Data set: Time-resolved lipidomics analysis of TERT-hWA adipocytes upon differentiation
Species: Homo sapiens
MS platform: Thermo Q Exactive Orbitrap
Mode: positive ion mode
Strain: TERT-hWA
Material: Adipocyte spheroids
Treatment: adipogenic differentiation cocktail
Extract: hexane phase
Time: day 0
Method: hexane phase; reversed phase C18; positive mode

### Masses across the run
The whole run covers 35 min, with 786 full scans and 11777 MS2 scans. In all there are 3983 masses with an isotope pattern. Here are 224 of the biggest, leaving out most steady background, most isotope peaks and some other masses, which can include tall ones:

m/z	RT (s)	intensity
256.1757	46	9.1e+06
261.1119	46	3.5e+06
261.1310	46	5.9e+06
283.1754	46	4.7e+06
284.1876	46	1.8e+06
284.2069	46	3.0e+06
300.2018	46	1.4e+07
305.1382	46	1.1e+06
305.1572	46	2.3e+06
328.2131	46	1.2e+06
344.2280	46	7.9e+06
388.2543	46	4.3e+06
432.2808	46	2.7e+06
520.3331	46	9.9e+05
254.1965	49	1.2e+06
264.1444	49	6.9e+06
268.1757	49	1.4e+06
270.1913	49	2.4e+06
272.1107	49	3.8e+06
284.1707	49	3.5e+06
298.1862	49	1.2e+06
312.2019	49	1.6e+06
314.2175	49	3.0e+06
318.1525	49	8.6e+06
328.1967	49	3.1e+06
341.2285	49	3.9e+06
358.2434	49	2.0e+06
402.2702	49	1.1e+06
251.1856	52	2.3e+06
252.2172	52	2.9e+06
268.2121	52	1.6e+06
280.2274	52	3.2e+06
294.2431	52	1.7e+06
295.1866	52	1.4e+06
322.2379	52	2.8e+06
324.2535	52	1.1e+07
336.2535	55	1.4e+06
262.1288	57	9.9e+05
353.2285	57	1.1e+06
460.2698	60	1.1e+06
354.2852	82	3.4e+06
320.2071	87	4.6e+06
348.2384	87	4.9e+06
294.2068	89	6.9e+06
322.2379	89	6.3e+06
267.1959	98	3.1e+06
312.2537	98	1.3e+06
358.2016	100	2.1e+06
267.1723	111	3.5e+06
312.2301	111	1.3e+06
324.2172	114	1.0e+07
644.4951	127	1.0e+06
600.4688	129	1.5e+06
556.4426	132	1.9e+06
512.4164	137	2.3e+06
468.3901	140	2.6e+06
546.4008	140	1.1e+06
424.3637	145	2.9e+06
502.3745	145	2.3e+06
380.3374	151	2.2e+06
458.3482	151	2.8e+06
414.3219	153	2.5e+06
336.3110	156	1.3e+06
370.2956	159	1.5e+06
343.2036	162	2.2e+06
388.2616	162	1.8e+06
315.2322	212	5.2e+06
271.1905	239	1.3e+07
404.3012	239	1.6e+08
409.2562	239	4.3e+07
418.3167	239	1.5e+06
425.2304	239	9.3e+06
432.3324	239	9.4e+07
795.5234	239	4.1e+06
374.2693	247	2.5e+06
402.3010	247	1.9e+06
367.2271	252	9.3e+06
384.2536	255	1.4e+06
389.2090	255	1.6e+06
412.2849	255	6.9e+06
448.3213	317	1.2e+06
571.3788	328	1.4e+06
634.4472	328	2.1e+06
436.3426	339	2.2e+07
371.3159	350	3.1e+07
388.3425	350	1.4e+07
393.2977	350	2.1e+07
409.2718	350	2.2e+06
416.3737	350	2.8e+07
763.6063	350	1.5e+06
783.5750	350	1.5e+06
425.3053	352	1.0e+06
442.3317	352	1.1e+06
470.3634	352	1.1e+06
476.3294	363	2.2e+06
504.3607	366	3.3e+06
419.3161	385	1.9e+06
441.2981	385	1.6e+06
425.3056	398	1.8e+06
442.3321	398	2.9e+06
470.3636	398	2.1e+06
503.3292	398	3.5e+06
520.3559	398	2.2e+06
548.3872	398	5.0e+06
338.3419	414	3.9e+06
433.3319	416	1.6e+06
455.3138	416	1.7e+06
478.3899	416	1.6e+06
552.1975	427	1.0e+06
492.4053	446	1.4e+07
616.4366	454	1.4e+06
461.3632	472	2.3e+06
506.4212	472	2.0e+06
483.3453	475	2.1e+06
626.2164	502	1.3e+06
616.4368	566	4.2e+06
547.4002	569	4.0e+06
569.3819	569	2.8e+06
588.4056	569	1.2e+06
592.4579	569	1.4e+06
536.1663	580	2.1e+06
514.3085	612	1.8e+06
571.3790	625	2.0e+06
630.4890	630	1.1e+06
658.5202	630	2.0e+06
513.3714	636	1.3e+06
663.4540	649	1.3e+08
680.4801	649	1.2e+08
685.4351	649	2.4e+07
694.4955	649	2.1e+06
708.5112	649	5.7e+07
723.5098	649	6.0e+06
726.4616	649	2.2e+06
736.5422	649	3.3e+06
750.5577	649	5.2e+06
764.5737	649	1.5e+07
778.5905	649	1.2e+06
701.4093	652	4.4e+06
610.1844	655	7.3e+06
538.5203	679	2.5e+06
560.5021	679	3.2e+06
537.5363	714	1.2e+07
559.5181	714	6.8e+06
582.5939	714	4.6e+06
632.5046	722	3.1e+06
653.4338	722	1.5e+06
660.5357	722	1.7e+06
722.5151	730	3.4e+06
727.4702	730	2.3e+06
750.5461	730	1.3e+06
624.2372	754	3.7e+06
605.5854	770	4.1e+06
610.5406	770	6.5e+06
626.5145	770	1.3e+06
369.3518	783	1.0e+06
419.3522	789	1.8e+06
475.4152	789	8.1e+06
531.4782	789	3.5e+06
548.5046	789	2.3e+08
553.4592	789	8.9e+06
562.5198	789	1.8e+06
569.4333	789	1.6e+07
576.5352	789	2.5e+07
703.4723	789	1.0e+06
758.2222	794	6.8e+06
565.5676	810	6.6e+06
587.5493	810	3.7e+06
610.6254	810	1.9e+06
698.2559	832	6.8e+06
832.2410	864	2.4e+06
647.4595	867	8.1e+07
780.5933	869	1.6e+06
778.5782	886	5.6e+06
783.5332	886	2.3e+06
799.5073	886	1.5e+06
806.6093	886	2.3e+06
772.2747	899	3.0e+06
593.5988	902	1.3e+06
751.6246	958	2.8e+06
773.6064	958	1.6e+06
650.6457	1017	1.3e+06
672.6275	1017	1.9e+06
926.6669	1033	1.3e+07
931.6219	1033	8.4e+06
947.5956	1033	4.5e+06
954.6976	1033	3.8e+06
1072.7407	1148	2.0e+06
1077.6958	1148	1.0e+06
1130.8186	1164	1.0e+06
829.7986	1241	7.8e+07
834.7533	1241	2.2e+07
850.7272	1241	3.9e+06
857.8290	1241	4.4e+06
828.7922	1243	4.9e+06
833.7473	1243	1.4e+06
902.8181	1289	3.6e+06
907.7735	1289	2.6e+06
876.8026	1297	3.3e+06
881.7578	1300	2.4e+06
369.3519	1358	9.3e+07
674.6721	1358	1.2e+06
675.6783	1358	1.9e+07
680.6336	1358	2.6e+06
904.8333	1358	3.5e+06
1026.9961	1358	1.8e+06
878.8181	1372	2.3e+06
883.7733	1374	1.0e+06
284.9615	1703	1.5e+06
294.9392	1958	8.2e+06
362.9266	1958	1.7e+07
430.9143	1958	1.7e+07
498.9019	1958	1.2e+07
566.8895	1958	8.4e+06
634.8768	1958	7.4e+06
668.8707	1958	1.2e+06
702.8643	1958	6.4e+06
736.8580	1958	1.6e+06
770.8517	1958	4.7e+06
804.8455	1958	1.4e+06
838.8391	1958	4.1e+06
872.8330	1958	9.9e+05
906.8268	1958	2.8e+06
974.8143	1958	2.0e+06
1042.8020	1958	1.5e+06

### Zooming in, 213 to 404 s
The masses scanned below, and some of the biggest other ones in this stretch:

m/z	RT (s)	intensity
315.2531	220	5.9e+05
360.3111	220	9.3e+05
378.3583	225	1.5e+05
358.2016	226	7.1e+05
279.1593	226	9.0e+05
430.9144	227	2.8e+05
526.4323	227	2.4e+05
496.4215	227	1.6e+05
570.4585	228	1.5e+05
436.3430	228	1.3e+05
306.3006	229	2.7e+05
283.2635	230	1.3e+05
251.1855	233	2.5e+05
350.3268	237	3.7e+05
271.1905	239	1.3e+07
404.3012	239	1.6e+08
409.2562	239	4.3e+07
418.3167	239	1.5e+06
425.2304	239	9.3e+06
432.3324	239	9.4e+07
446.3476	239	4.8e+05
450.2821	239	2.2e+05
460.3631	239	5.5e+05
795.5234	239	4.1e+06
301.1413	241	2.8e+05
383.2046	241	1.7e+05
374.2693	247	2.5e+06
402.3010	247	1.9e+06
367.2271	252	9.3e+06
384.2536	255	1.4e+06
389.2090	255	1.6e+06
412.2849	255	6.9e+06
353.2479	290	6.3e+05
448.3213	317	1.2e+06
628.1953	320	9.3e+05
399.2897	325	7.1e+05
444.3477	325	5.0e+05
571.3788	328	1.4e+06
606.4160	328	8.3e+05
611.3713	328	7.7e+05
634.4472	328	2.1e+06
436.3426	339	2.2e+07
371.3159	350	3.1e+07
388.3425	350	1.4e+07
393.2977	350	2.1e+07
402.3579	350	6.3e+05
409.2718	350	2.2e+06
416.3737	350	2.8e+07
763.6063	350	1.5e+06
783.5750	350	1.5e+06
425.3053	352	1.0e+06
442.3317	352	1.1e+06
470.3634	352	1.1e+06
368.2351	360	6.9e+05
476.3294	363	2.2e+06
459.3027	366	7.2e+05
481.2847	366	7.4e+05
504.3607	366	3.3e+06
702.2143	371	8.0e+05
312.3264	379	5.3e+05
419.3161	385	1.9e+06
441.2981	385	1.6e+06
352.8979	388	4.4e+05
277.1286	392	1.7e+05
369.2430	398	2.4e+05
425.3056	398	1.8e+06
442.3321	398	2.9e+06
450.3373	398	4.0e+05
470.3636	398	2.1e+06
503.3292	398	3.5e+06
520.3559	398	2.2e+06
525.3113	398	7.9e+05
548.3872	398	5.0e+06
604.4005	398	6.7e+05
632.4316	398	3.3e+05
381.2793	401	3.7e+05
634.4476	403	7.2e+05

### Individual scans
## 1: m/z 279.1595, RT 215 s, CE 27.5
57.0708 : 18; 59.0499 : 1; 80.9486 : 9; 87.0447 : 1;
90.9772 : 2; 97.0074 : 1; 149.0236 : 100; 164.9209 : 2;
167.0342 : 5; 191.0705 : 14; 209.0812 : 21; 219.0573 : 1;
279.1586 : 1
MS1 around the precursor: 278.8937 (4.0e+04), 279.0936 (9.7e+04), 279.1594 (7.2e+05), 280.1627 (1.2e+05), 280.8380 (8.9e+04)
C16H23O4+; most likely C16H22O4 as [M+H]+. No structure assigned.
Possible structures for C16H22O4 [M+H]+ (probability): 2-O-pentan-2-yl 1-O-propyl benzene-1,2-dicarboxylate, CCCOC(=O)c1ccccc1C(=O)OC(C)CCC, p=0.06; Dibutyl phthalate, CCCCOC(=O)c1ccccc1C(=O)OCCCC, p=0.04; Diisobutyl phthalate, CC(C)COC(=O)c1ccccc1C(=O)OCC(C)C, p=0.03; not listed, p=0.87
Peak formulas, by exact mass: m/z 57.0708 C4H9+; m/z 149.0236 C8H5O3+; m/z 167.0342 C8H7O4+; m/z 191.0705 C11H11O3+; m/z 209.0812 C11H13O4+; m/z 279.1586 C16H23O4+ precursor

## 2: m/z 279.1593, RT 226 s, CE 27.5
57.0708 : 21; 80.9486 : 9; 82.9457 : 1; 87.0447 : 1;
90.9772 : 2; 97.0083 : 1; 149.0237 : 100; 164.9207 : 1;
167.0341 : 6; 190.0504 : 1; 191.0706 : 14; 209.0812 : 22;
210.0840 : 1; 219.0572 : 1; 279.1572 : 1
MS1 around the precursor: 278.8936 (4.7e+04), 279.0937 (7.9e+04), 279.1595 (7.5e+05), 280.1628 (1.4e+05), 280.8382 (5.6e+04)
C16H23O4+; most likely C16H22O4 as [M+H]+. No structure assigned. Class: Benzene and substituted derivatives.
Possible structures for C16H22O4 [M+H]+ (probability): 2-O-pentan-2-yl 1-O-propyl benzene-1,2-dicarboxylate, CCCOC(=O)c1ccccc1C(=O)OC(C)CCC, p=0.06; Dibutyl phthalate, CCCCOC(=O)c1ccccc1C(=O)OCCCC, p=0.04; Diisobutyl phthalate, CC(C)COC(=O)c1ccccc1C(=O)OCC(C)C, p=0.03; not listed, p=0.87
Peak formulas, by exact mass: m/z 57.0708 C4H9+; m/z 149.0237 C8H5O3+; m/z 167.0341 C8H7O4+; m/z 191.0706 C11H11O3+; m/z 209.0812 C11H13O4+; m/z 279.1572 C16H23O4+ precursor

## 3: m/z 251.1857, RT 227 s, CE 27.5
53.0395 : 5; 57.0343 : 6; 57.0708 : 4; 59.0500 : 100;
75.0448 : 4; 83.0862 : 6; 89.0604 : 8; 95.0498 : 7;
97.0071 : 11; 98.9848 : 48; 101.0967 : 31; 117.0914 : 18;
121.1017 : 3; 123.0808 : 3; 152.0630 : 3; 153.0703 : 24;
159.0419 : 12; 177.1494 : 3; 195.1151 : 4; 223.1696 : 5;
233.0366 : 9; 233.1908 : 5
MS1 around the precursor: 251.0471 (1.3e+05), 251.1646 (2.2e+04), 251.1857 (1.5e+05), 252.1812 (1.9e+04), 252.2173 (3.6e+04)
C12H27O5+; most likely C12H26O5 as [M+H]+. No structure assigned.
Possible structures for C12H26O5 [M+H]+ (probability): Tetrapropylene glycol, CC(O)COC(C)COC(C)COC(C)CO, p=0.31; 1-[2-[2-(2-hydroxypropoxy)propoxy]propoxy]propan-2-ol, CC(O)COCC(C)OCC(C)OCC(C)O, p=0.06; 3-[3-[3-(3-hydroxypropoxy)propoxy]propoxy]propan-1-ol, OCCCOCCCOCCCOCCCO, p=0.05; CC(O)COC(C)COCC(C)OCC(C)O, p=0.03; not listed, p=0.55
Peak formulas, by exact mass: m/z 53.0395 C4H5+; m/z 57.0343 C3H5O+; m/z 59.0500 C3H7O+; m/z 83.0862 C6H11+; m/z 89.0604 C4H9O2+; m/z 95.0498 C6H7O+; m/z 101.0967 C6H13O+; m/z 117.0914 C6H13O2+

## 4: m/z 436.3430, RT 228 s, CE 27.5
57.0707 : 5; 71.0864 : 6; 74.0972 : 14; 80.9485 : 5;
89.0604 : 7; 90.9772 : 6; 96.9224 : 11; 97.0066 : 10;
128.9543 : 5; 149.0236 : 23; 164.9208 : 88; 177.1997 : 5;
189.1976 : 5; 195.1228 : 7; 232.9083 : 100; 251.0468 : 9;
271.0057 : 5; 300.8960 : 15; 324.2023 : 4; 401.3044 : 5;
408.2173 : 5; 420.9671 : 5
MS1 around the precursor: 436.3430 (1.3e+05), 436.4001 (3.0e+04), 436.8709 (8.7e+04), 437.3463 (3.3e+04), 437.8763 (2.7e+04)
Best ion formula, uncertain: C26H46NO4+. Much of the strong signal is not assigned to this ion.

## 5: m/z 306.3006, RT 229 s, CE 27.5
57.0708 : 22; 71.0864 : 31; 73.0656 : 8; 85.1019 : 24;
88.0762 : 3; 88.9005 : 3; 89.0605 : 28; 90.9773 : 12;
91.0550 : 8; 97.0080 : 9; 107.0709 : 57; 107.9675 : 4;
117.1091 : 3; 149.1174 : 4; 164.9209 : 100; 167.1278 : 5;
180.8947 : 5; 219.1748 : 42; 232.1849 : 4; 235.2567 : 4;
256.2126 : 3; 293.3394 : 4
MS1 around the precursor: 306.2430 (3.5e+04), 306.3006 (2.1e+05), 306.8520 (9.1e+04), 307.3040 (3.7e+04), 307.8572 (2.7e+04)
C17H40NO3+; most likely C17H36O3 as [M+NH4]+. No structure assigned.
Possible structures for C17H36O3 [M+NH4]+ (probability): 2-(2-tridecoxyethoxy)ethanol, CCCCCCCCCCCCCOCCOCCO, p=0.22; 2-[2-(11-methyldodecoxy)ethoxy]ethanol, CC(C)CCCCCCCCCCOCCOCCO, p=0.04; not listed, p=0.74
Peak formulas, by exact mass: m/z 57.0708 C4H9+; m/z 71.0864 C5H11+; m/z 73.0656 C4H9O+; m/z 85.1019 C6H13+; m/z 107.0709 C4H11O3+; m/z 149.1174 C7H17O3+

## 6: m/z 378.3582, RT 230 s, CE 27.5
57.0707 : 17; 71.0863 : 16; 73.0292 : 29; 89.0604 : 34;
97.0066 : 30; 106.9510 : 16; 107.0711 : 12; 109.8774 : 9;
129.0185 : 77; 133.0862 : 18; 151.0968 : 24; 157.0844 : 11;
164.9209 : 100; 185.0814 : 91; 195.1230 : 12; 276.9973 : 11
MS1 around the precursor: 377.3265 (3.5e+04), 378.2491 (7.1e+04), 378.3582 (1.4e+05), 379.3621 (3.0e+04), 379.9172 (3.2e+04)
Best ion formula, uncertain: C21H48NO4+. The spectrum may be mixed.

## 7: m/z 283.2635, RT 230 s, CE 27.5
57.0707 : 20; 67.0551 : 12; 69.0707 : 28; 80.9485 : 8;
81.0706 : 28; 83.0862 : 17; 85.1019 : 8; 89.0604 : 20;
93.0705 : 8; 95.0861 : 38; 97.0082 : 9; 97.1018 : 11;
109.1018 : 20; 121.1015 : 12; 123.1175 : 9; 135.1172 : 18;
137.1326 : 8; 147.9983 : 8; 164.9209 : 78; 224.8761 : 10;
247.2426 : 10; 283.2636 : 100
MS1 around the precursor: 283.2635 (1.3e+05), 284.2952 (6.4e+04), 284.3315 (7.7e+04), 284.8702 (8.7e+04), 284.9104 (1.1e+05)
C18H35O2+; most likely C18H34O2 as [M+H]+. No structure assigned.
Peak formulas, by exact mass: m/z 57.0707 C4H9+; m/z 67.0551 C5H7+; m/z 69.0707 C5H9+; m/z 81.0706 C6H9+; m/z 83.0862 C6H11+; m/z 85.1019 C6H13+; m/z 93.0705 C7H9+; m/z 95.0861 C7H11+; m/z 97.1018 C7H13+; m/z 109.1018 C8H13+; m/z 121.1015 C9H13+; m/z 123.1175 C9H15+; m/z 135.1172 C10H15+; m/z 137.1326 C10H17+; m/z 247.2426 C18H31+; m/z 283.2636 C18H35O2+ precursor

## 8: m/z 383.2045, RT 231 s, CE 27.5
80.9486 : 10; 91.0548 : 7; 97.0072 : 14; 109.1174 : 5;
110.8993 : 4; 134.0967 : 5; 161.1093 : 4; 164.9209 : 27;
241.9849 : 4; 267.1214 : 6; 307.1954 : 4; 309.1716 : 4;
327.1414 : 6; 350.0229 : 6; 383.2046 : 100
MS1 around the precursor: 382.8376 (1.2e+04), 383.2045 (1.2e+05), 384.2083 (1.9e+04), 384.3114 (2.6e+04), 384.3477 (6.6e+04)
Best ion formula, uncertain: C18H32NaO7+.

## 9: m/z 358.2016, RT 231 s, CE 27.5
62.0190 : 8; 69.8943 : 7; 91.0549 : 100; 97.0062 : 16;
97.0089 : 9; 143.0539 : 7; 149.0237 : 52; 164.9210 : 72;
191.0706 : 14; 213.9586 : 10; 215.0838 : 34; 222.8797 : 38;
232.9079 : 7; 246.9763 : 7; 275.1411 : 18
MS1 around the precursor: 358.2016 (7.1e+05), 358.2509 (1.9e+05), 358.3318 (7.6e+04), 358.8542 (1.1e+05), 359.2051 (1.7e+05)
Best ion formula, uncertain: C21H28NO4+. This spectrum alone may not be enough to confirm it.

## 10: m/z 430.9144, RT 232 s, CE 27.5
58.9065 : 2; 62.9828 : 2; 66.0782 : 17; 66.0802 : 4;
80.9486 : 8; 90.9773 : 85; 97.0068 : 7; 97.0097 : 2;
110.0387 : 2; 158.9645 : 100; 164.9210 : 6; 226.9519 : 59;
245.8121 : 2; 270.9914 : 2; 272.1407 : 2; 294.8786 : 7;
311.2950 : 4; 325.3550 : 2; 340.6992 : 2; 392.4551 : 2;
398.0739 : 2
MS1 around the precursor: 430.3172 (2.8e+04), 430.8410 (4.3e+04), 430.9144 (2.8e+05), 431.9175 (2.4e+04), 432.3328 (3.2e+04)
Reads as salt cluster ion.

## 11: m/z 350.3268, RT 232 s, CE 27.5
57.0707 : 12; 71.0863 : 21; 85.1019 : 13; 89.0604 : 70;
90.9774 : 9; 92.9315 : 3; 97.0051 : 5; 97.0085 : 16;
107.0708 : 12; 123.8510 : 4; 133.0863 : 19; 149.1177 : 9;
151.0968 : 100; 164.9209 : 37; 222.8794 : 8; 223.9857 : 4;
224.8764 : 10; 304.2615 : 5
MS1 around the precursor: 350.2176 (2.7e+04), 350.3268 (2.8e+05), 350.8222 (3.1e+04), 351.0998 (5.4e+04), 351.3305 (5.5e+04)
C19H44NO4+; most likely C19H40O4 as [M+NH4]+. No structure assigned.
Possible structures for C19H40O4 [M+NH4]+ (probability): 2-[2-(2-tridecoxyethoxy)ethoxy]ethanol, CCCCCCCCCCCCCOCCOCCOCCO, p=0.49; 2-[2-(2-tridecan-2-yloxyethoxy)ethoxy]ethanol, CCCCCCCCCCCC(C)OCCOCCOCCO, p=0.05; not listed, p=0.46
Peak formulas, by exact mass: m/z 57.0707 C4H9+; m/z 71.0863 C5H11+; m/z 85.1019 C6H13+; m/z 107.0708 C4H11O3+; m/z 149.1177 C7H17O3+; m/z 151.0968 C6H15O4+

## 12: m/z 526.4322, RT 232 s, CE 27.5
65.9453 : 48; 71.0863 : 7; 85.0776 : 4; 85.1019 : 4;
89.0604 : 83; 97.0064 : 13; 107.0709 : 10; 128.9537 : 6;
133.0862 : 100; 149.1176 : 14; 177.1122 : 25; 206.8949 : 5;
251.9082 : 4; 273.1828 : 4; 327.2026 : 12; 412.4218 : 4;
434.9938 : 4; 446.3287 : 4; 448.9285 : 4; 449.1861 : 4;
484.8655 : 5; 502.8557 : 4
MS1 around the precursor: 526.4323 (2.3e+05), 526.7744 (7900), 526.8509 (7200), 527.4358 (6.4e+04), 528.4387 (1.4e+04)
C27H60NO8+; most likely C27H56O8 as [M+NH4]+. No structure assigned.
Possible structures for C27H56O8 [M+NH4]+ (probability): CCCCCCCCCCCCCOCCOCCOCCOCCOCCOCCOCCO, p=0.27; CC(C)CCCCCCCCCCOCCOCCOCCOCCOCCOCCOCCO, p=0.07; CCCCCCCCCCCC(C)OCCOCCOCCOCCOCCOCCOCCO (in silico), p=0.04; not listed, p=0.62
Peak formulas, by exact mass: m/z 71.0863 C5H11+; m/z 85.1019 C6H13+; m/z 107.0709 C4H11O3+; m/z 149.1176 C7H17O3+; m/z 327.2026 C14H31O8+

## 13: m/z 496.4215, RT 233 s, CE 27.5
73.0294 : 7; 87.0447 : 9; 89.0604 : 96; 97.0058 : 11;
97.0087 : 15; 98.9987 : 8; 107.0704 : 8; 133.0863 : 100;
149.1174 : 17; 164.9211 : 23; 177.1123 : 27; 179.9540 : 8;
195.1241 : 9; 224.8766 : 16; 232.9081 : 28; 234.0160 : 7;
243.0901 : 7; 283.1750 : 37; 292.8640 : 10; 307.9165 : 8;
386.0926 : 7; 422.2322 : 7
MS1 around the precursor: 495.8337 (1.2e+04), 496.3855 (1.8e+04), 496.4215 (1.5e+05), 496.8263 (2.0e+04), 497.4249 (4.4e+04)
C26H58NO7+; most likely C26H54O7 as [M+NH4]+. No structure assigned.
Peak formulas, by exact mass: m/z 73.0294 C3H5O2+; m/z 87.0447 C4H7O2+; m/z 107.0704 C4H11O3+; m/z 149.1174 C7H17O3+; m/z 195.1241 C8H19O5+; m/z 283.1750 C12H27O7+

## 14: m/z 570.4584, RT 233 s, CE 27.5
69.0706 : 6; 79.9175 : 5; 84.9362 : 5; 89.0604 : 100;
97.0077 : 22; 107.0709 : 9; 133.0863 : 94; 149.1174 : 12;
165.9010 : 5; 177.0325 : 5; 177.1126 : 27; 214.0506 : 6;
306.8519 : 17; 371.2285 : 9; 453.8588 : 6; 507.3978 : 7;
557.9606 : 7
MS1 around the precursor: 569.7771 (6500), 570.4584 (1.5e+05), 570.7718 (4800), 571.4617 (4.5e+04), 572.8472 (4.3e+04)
C29H64NO9+; most likely C29H60O9 as [M+NH4]+. No structure assigned.
Possible structures for C29H60O9 [M+NH4]+ (probability): CCCCCCCCCCCCCOCCOCCOCCOCCOCCOCCOCCOCCO, p=0.18; CCCCCCCCCCCC(C)OCCOCCOCCOCCOCCOCCOCCOCCO, p=0.10; CCCCCCCCCCOCCOCCOCCOCCOCCOCCOCCOCCOC(C)C, p=0.05; CC(C)CCCCCCCCCCOCCOCCOCCOCCOCCOCCOCCOCCO, p=0.03; not listed, p=0.64
Peak formulas, by exact mass: m/z 69.0706 C5H9+; m/z 89.0604 C4H9O2+; m/z 107.0709 C4H11O3+; m/z 133.0863 C6H13O3+; m/z 149.1174 C7H17O3+; m/z 177.1126 C8H17O4+; m/z 371.2285 C16H35O9+

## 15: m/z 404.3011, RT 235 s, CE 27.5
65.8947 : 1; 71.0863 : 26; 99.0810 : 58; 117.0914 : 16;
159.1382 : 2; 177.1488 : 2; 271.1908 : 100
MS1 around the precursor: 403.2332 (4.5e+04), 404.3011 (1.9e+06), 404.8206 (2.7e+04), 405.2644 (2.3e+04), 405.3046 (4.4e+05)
Composition C21H42NO6+; not identified further.
Peak formulas, by exact mass: m/z 71.0863 C5H11+; m/z 99.0810 C6H11O+; m/z 117.0914 C6H13O2+; m/z 271.1908 C15H27O4+

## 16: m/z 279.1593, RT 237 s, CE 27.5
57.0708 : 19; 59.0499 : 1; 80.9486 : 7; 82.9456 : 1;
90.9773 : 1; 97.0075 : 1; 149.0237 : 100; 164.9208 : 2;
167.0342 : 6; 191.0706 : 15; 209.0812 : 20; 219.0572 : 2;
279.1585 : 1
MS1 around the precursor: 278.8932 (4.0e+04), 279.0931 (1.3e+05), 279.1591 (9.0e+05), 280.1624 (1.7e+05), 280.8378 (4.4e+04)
C16H23O4+; most likely C16H22O4 as [M+H]+. No structure assigned. Class: Benzene and substituted derivatives.
Possible structures for C16H22O4 [M+H]+ (probability): 2-O-pentan-2-yl 1-O-propyl benzene-1,2-dicarboxylate, CCCOC(=O)c1ccccc1C(=O)OC(C)CCC, p=0.06; Dibutyl phthalate, CCCCOC(=O)c1ccccc1C(=O)OCCCC, p=0.04; Diisobutyl phthalate, CC(C)COC(=O)c1ccccc1C(=O)OCC(C)C, p=0.03; not listed, p=0.87
Peak formulas, by exact mass: m/z 57.0708 C4H9+; m/z 149.0237 C8H5O3+; m/z 167.0342 C8H7O4+; m/z 191.0706 C11H11O3+; m/z 209.0812 C11H13O4+; m/z 279.1585 C16H23O4+ precursor

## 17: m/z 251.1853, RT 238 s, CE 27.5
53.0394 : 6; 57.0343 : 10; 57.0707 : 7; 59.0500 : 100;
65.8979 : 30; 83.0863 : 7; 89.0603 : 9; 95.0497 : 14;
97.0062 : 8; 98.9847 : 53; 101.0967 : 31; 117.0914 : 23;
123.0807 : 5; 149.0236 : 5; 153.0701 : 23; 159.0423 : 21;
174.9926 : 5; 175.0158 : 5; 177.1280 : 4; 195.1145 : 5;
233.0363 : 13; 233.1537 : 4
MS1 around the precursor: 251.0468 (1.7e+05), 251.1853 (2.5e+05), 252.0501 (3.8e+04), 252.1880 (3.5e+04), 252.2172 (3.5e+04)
C12H27O5+; most likely C12H26O5 as [M+H]+. No structure assigned. Class: Organooxygen compounds.
Possible structures for C12H26O5 [M+H]+ (probability): Tetrapropylene glycol, CC(O)COC(C)COC(C)COC(C)CO, p=0.31; 1-[2-[2-(2-hydroxypropoxy)propoxy]propoxy]propan-2-ol, CC(O)COCC(C)OCC(C)OCC(C)O, p=0.06; 3-[3-[3-(3-hydroxypropoxy)propoxy]propoxy]propan-1-ol, OCCCOCCCOCCCOCCCO, p=0.05; CC(O)COC(C)COCC(C)OCC(C)O, p=0.03; not listed, p=0.55
Peak formulas, by exact mass: m/z 53.0394 C4H5+; m/z 57.0343 C3H5O+; m/z 57.0707 C4H9+; m/z 59.0500 C3H7O+; m/z 83.0863 C6H11+; m/z 89.0603 C4H9O2+; m/z 95.0497 C6H7O+; m/z 101.0967 C6H13O+; m/z 117.0914 C6H13O2+; m/z 123.0807 C8H11O+

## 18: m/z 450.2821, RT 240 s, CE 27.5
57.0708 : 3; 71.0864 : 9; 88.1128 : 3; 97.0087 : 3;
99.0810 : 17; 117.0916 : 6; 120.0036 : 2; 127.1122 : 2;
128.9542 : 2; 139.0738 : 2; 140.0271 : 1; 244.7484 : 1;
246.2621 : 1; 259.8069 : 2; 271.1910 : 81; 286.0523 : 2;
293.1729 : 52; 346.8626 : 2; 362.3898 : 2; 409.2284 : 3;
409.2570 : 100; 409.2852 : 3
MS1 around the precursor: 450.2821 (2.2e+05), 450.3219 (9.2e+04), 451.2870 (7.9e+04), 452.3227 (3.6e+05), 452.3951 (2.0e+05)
Composition C23H41NNaO6+; not identified further. Another ion of the same compound would help confirm this.
Peak formulas, by exact mass: m/z 71.0864 C5H11+; m/z 99.0810 C6H11O+; m/z 117.0916 C6H13O2+; m/z 271.1910 C15H27O4+; m/z 293.1729 C15H26NaO4+; m/z 409.2570 C21H38NaO6+

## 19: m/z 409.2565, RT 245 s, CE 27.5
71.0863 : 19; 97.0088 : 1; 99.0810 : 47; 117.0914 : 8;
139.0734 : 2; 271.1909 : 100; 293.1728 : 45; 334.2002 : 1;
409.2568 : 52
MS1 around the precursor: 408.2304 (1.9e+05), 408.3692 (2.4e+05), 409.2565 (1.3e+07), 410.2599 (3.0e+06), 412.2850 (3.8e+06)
Comes out with scan 15, and together they fit one molecule, C21H38O6, as [M+NH4]+ there and [M+Na]+ here. Likely Tricaproin (C6:0), CCCCCC(=O)OCC(COC(=O)CCCCC)OC(=O)CCCCC (C21H38O6, [M+Na]+). Class: Glycerolipids.
Possible structures for C21H38O6 [M+Na]+ (probability): Tricaproin (C6:0), CCCCCC(=O)OCC(COC(=O)CCCCC)OC(=O)CCCCC, p=0.71; 2,3-bis(2-methylpentanoyloxy)propyl 2-methylpentanoate, CCCC(C)C(=O)OCC(COC(=O)C(C)CCC)OC(=O)C(C)CCC, p=0.04; 2,3-bis(2-ethylbutanoyloxy)propyl 2-ethylbutanoate, CCC(CC)C(=O)OCC(COC(=O)C(CC)CC)OC(=O)C(CC)CC, p=0.04; not listed, p=0.21
Peak formulas, by exact mass: m/z 71.0863 C5H11+ (*CCCCC); m/z 99.0810 C6H11O+ (*C(=O)CCCCC); m/z 117.0914 C6H13O2+ (*OC(=O)CCCCC); m/z 271.1909 C15H27O4+; m/z 293.1728 C15H26NaO4+; m/z 409.2568 C21H38NaO6+ precursor

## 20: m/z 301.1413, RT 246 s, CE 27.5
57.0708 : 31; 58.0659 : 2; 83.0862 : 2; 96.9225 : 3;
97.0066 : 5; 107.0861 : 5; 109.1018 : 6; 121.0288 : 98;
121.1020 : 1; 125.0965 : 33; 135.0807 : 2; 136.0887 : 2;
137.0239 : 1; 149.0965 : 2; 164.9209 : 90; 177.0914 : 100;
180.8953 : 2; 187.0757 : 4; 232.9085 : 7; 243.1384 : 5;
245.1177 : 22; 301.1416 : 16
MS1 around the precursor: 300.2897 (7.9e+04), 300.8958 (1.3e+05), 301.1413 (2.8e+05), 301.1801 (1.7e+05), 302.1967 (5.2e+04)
C16H22NaO4+; most likely C16H22O4 as [M+Na]+. No structure assigned. Another ion of the same compound would help confirm this.
Peak formulas, by exact mass: m/z 57.0708 C4H9+; m/z 107.0861 C8H11+; m/z 109.1018 C8H13+; m/z 121.0288 C7H5O2+; m/z 125.0965 C8H13O+; m/z 177.0914 C11H13O2+; m/z 243.1384 C16H19O2+; m/z 245.1177 C15H17O3+; m/z 301.1416 C16H22NaO4+ precursor

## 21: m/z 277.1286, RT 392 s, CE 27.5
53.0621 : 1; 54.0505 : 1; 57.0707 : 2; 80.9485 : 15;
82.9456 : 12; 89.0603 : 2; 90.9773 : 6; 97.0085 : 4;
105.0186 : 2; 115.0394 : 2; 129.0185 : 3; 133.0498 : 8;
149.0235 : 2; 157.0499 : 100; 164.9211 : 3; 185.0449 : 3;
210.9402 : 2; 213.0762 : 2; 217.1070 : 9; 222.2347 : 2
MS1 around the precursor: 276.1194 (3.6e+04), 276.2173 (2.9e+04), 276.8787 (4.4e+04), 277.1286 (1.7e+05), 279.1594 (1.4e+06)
Likely Triethyl citrate, CCOC(=O)CC(O)(CC(=O)OCC)C(=O)OCC (C12H20O7, [M+H]+). Class: Carboxylic acids and derivatives.
Possible structures for C12H20O7 [M+H]+ (probability): Triethyl citrate, CCOC(=O)CC(O)(CC(=O)OCC)C(=O)OCC, p=0.87; not listed, p=0.13
Peak formulas, by exact mass: m/z 133.0498 C5H9O4+; m/z 157.0499 C7H9O4+; m/z 217.1070 C10H17O5+

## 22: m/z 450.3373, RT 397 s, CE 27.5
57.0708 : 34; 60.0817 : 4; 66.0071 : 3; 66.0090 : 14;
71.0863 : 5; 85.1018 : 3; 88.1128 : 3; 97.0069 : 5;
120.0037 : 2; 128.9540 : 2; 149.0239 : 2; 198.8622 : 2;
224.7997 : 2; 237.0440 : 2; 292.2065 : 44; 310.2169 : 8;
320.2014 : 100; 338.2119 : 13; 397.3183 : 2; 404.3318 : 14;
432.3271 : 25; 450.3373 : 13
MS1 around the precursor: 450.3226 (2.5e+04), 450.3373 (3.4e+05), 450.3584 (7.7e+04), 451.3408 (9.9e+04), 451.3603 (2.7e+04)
Losses from the precursor: H2O to 432.3271, CH2O2 to 404.3318.

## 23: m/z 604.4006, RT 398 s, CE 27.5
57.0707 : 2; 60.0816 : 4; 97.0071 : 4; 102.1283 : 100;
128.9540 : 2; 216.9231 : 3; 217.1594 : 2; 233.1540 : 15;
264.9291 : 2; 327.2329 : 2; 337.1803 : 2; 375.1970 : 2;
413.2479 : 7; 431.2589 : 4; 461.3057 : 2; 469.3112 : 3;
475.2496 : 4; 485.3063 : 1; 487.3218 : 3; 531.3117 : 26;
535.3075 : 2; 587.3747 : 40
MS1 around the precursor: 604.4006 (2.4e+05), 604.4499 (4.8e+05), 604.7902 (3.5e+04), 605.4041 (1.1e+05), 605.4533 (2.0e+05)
Candidate ion formulas, none certain: C38H54NO5+, score 0.90. If C38H54NO5+: assigned ions: 587.3747 C38H51O5+, 531.3117 C34H43O5+, 413.2479 C29H33O2+, 233.1540 C15H21O2+. Losses from the precursor: NH3 to 587.3747. The spectrum may be mixed.

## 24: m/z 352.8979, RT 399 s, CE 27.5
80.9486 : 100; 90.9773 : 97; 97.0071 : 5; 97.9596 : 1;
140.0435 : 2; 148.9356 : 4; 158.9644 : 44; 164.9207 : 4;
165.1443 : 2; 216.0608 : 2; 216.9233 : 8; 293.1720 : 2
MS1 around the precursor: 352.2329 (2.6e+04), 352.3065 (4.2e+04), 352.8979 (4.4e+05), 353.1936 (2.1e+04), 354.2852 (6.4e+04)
Reads as inorganic or metal-containing ion.

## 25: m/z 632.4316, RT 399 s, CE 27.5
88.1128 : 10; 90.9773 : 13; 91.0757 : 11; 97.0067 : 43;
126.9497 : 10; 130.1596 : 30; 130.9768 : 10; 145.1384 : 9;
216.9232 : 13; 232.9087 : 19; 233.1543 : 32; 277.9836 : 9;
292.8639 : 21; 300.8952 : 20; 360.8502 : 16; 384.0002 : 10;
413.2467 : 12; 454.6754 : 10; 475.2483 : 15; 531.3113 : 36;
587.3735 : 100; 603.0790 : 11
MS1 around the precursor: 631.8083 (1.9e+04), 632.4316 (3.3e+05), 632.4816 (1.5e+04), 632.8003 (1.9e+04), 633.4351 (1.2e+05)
Losses from the precursor: C2H7N to 587.3735. By mass alone: 130.1596 C8H20N+, 91.0757 C4H11O2+, 88.1128 C5H14N+.

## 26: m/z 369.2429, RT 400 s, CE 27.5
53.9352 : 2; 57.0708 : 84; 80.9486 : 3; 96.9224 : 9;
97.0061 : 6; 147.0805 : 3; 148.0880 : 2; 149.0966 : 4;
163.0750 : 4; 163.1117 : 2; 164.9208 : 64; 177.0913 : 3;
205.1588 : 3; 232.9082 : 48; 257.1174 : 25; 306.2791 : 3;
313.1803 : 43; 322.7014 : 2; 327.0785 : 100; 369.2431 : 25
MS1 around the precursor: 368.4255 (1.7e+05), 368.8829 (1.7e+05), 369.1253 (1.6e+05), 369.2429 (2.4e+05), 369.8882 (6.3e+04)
Best ion formula, uncertain: C24H33O3+. Possibly formed in the source. Much of the strong signal is not assigned to this ion. The spectrum may be mixed.

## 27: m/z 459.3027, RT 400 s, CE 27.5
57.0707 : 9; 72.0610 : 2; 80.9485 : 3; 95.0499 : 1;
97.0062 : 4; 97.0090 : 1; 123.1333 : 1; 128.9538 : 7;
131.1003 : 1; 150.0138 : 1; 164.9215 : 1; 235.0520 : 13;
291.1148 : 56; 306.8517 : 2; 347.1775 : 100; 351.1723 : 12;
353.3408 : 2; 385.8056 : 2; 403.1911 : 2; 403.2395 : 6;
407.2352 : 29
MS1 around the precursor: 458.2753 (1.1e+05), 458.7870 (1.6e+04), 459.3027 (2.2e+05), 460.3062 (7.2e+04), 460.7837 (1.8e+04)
Tentatively bis(2,4-ditert-butylphenyl) hydrogen phosphite, CC(C)(C)c1ccc(OP(O)Oc2ccc(C(C)(C)C)cc2C(C)(C)C)c(C(C)(C)C)c1 (C28H43O3P, [M+H]+).
Possible structures for C28H43O3P [M+H]+ (probability): bis(2,4-ditert-butylphenyl) hydrogen phosphite, CC(C)(C)c1ccc(OP(O)Oc2ccc(C(C)(C)C)cc2C(C)(C)C)c(C(C)(C)C)c1, p=0.60; not listed, p=0.40
Peak formulas, by exact mass: m/z 57.0707 C4H9+; m/z 235.0520 C12H12O3P+; m/z 291.1148 C16H20O3P+; m/z 347.1775 C20H28O3P+; m/z 403.2395 C24H36O3P+

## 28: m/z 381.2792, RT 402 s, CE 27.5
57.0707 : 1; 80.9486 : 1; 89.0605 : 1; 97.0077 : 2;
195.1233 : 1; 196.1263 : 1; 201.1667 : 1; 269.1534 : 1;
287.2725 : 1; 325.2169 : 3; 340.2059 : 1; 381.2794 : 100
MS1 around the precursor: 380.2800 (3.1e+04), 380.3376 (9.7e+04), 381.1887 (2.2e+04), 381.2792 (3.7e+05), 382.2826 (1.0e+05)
Best ion formula, uncertain: C26H37O2+.

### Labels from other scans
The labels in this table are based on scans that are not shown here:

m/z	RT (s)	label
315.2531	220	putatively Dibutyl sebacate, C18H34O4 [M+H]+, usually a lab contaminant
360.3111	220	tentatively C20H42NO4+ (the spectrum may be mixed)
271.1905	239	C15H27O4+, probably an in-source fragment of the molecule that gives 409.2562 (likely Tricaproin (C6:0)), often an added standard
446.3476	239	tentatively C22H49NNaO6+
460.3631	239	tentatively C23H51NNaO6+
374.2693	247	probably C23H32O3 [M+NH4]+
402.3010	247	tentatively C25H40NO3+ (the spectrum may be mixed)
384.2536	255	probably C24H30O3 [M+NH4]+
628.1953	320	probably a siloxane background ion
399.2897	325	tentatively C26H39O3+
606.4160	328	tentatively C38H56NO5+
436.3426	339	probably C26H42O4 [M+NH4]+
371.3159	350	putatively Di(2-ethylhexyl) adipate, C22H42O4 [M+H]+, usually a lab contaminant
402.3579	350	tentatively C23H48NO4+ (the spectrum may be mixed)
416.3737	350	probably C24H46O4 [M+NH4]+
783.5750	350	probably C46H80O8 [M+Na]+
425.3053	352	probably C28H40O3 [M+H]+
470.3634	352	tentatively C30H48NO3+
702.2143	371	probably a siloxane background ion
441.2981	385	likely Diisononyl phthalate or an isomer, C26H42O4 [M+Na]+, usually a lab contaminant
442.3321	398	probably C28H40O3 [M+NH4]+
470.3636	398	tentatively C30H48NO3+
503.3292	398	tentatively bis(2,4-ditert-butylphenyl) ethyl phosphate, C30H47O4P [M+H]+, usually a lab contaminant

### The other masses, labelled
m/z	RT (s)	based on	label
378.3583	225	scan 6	tentatively C21H48NO4+ (the spectrum may be mixed)
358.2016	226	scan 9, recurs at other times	tentatively C21H28NO4+ (perhaps background, or a peak's tail)
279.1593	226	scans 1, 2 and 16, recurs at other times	probably C16H22O4 [M+H]+ (perhaps background, or a peak's tail)
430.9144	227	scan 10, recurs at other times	probably a salt cluster ion (perhaps background, or a peak's tail)
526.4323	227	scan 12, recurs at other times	probably C27H56O8 [M+NH4]+ (perhaps background, or a peak's tail)
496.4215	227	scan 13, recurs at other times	probably C26H54O7 [M+NH4]+ (perhaps background, or a peak's tail)
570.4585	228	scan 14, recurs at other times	probably C29H60O9 [M+NH4]+ (perhaps background, or a peak's tail)
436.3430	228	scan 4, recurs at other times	tentatively C26H46NO4+ (the spectrum may be mixed) (perhaps background, or a peak's tail)
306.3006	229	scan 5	probably C17H36O3 [M+NH4]+
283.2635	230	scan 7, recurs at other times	probably C18H34O2 [M+H]+ (perhaps background, or a peak's tail)
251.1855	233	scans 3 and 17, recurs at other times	probably C12H26O5 [M+H]+ (perhaps background, or a peak's tail)
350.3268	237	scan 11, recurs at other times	probably C19H40O4 [M+NH4]+ (perhaps background, or a peak's tail)
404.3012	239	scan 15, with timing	probably [M+NH4]+ of the molecule that gives 409.2562 (likely Tricaproin (C6:0)), often an added standard
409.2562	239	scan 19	likely Tricaproin (C6:0), C21H38O6 [M+Na]+, often an added standard
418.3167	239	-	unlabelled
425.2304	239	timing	probably [M+K]+ of the molecule that gives 409.2562 (likely Tricaproin (C6:0)), often an added standard
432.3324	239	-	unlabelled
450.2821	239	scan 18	probably C23H41NNaO6+
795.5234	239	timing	probably [2M+Na]+ of the molecule that gives 409.2562 (likely Tricaproin (C6:0)), often an added standard
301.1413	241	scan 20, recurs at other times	probably C16H22O4 [M+Na]+ (perhaps background, or a peak's tail)
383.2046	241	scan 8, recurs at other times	tentatively C18H32NaO7+ (perhaps background, or a peak's tail)
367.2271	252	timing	probably [M+H]+ of the molecule that gives 384.2536 (C24H30O3)
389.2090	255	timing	probably [M+Na]+ of the molecule that gives 384.2536 (C24H30O3)
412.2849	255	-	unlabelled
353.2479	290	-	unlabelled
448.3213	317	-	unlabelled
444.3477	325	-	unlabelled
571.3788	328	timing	probably [M+H-H2O]+ of the molecule that gives 606.4160 (tentatively C38H52O5)
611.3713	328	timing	probably [M+Na]+ of the molecule that gives 606.4160 (tentatively C38H52O5)
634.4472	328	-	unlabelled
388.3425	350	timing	probably [M+NH4]+ of the molecule that gives 371.3159 (putatively Di(2-ethylhexyl) adipate), usually a lab contaminant
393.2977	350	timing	probably [M+Na]+ of the molecule that gives 371.3159 (putatively Di(2-ethylhexyl) adipate), usually a lab contaminant
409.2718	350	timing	probably [M+K]+ of the molecule that gives 371.3159 (putatively Di(2-ethylhexyl) adipate), usually a lab contaminant
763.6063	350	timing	probably [2M+Na]+ of the molecule that gives 371.3159 (putatively Di(2-ethylhexyl) adipate), usually a lab contaminant
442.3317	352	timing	probably [M+NH4]+ of the molecule that gives 425.3053 (C28H40O3)
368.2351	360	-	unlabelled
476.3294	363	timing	probably [M+NH4]+ of the molecule that gives 459.3027 (C28H43O3P), usually a lab contaminant
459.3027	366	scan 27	tentatively bis(2,4-ditert-butylphenyl) hydrogen phosphite, C28H43O3P [M+H]+, usually a lab contaminant
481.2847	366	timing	probably [M+Na]+ of the molecule that gives 459.3027 (C28H43O3P), usually a lab contaminant
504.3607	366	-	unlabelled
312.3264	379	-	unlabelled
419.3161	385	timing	probably [M+H]+ of the molecule that gives 441.2981 (likely Diisononyl phthalate or an isomer), usually a lab contaminant
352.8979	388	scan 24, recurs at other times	probably an inorganic or metal-containing ion (perhaps background, or a peak's tail)
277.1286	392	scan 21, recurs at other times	likely Triethyl citrate, C12H20O7 [M+H]+, usually a lab contaminant (perhaps background, or a peak's tail)
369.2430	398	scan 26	tentatively C24H33O3+ (the spectrum may be mixed)
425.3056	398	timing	probably [M+H]+ of the molecule that gives 442.3321 (C28H40O3)
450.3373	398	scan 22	unlabelled
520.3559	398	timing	probably [M+NH4]+ of the molecule that gives 503.3292 (tentatively bis(2,4-ditert-butylphenyl) ethyl phosphate), usually a lab contaminant
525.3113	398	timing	probably [M+Na]+ of the molecule that gives 503.3292 (tentatively bis(2,4-ditert-butylphenyl) ethyl phosphate), usually a lab contaminant
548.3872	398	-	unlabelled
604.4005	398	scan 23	unlabelled
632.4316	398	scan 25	unlabelled
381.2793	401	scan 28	tentatively C26H37O2+
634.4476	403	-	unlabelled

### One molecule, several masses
- At 239 s, 5 masses probably come from one molecule, likely Tricaproin (C6:0) (C21H38O6), often an added standard: 409.2562 [M+Na]+, 404.3012 [M+NH4]+, 425.2304 [M+K]+, 795.5234 [2M+Na]+ and 271.1905 fragment.
- At 255 s, 3 masses probably come from one molecule, C24H30O3: 384.2536 [M+NH4]+, 367.2271 [M+H]+ and 389.2090 [M+Na]+.
- At 328 s, 3 masses probably come from one molecule, C38H52O5: 606.4160 [M+NH4]+, 611.3713 [M+Na]+ and 571.3788 [M+H-H2O]+.
- At 350 s, 5 masses probably come from one molecule, putatively Di(2-ethylhexyl) adipate (C22H42O4), usually a lab contaminant: 371.3159 [M+H]+, 393.2977 [M+Na]+, 388.3425 [M+NH4]+, 409.2718 [M+K]+ and 763.6063 [2M+Na]+.
- At 352 s, 2 masses probably come from one molecule, C28H40O3: 425.3053 [M+H]+ and 442.3317 [M+NH4]+.
- At 366 s, 3 masses probably come from one molecule, tentatively bis(2,4-ditert-butylphenyl) hydrogen phosphite (C28H43O3P), usually a lab contaminant: 459.3027 [M+H]+, 481.2847 [M+Na]+ and 476.3294 [M+NH4]+.
- At 385 s, 2 masses probably come from one molecule, likely Diisononyl phthalate or an isomer (C26H42O4), usually a lab contaminant: 441.2981 [M+Na]+ and 419.3161 [M+H]+.
- At 398 s, 3 masses probably come from one molecule, tentatively bis(2,4-ditert-butylphenyl) ethyl phosphate (C30H47O4P), usually a lab contaminant: 503.3292 [M+H]+, 525.3113 [M+Na]+ and 520.3559 [M+NH4]+.
- At 398 s, 2 masses probably come from one molecule, C28H40O3: 442.3321 [M+NH4]+ and 425.3056 [M+H]+.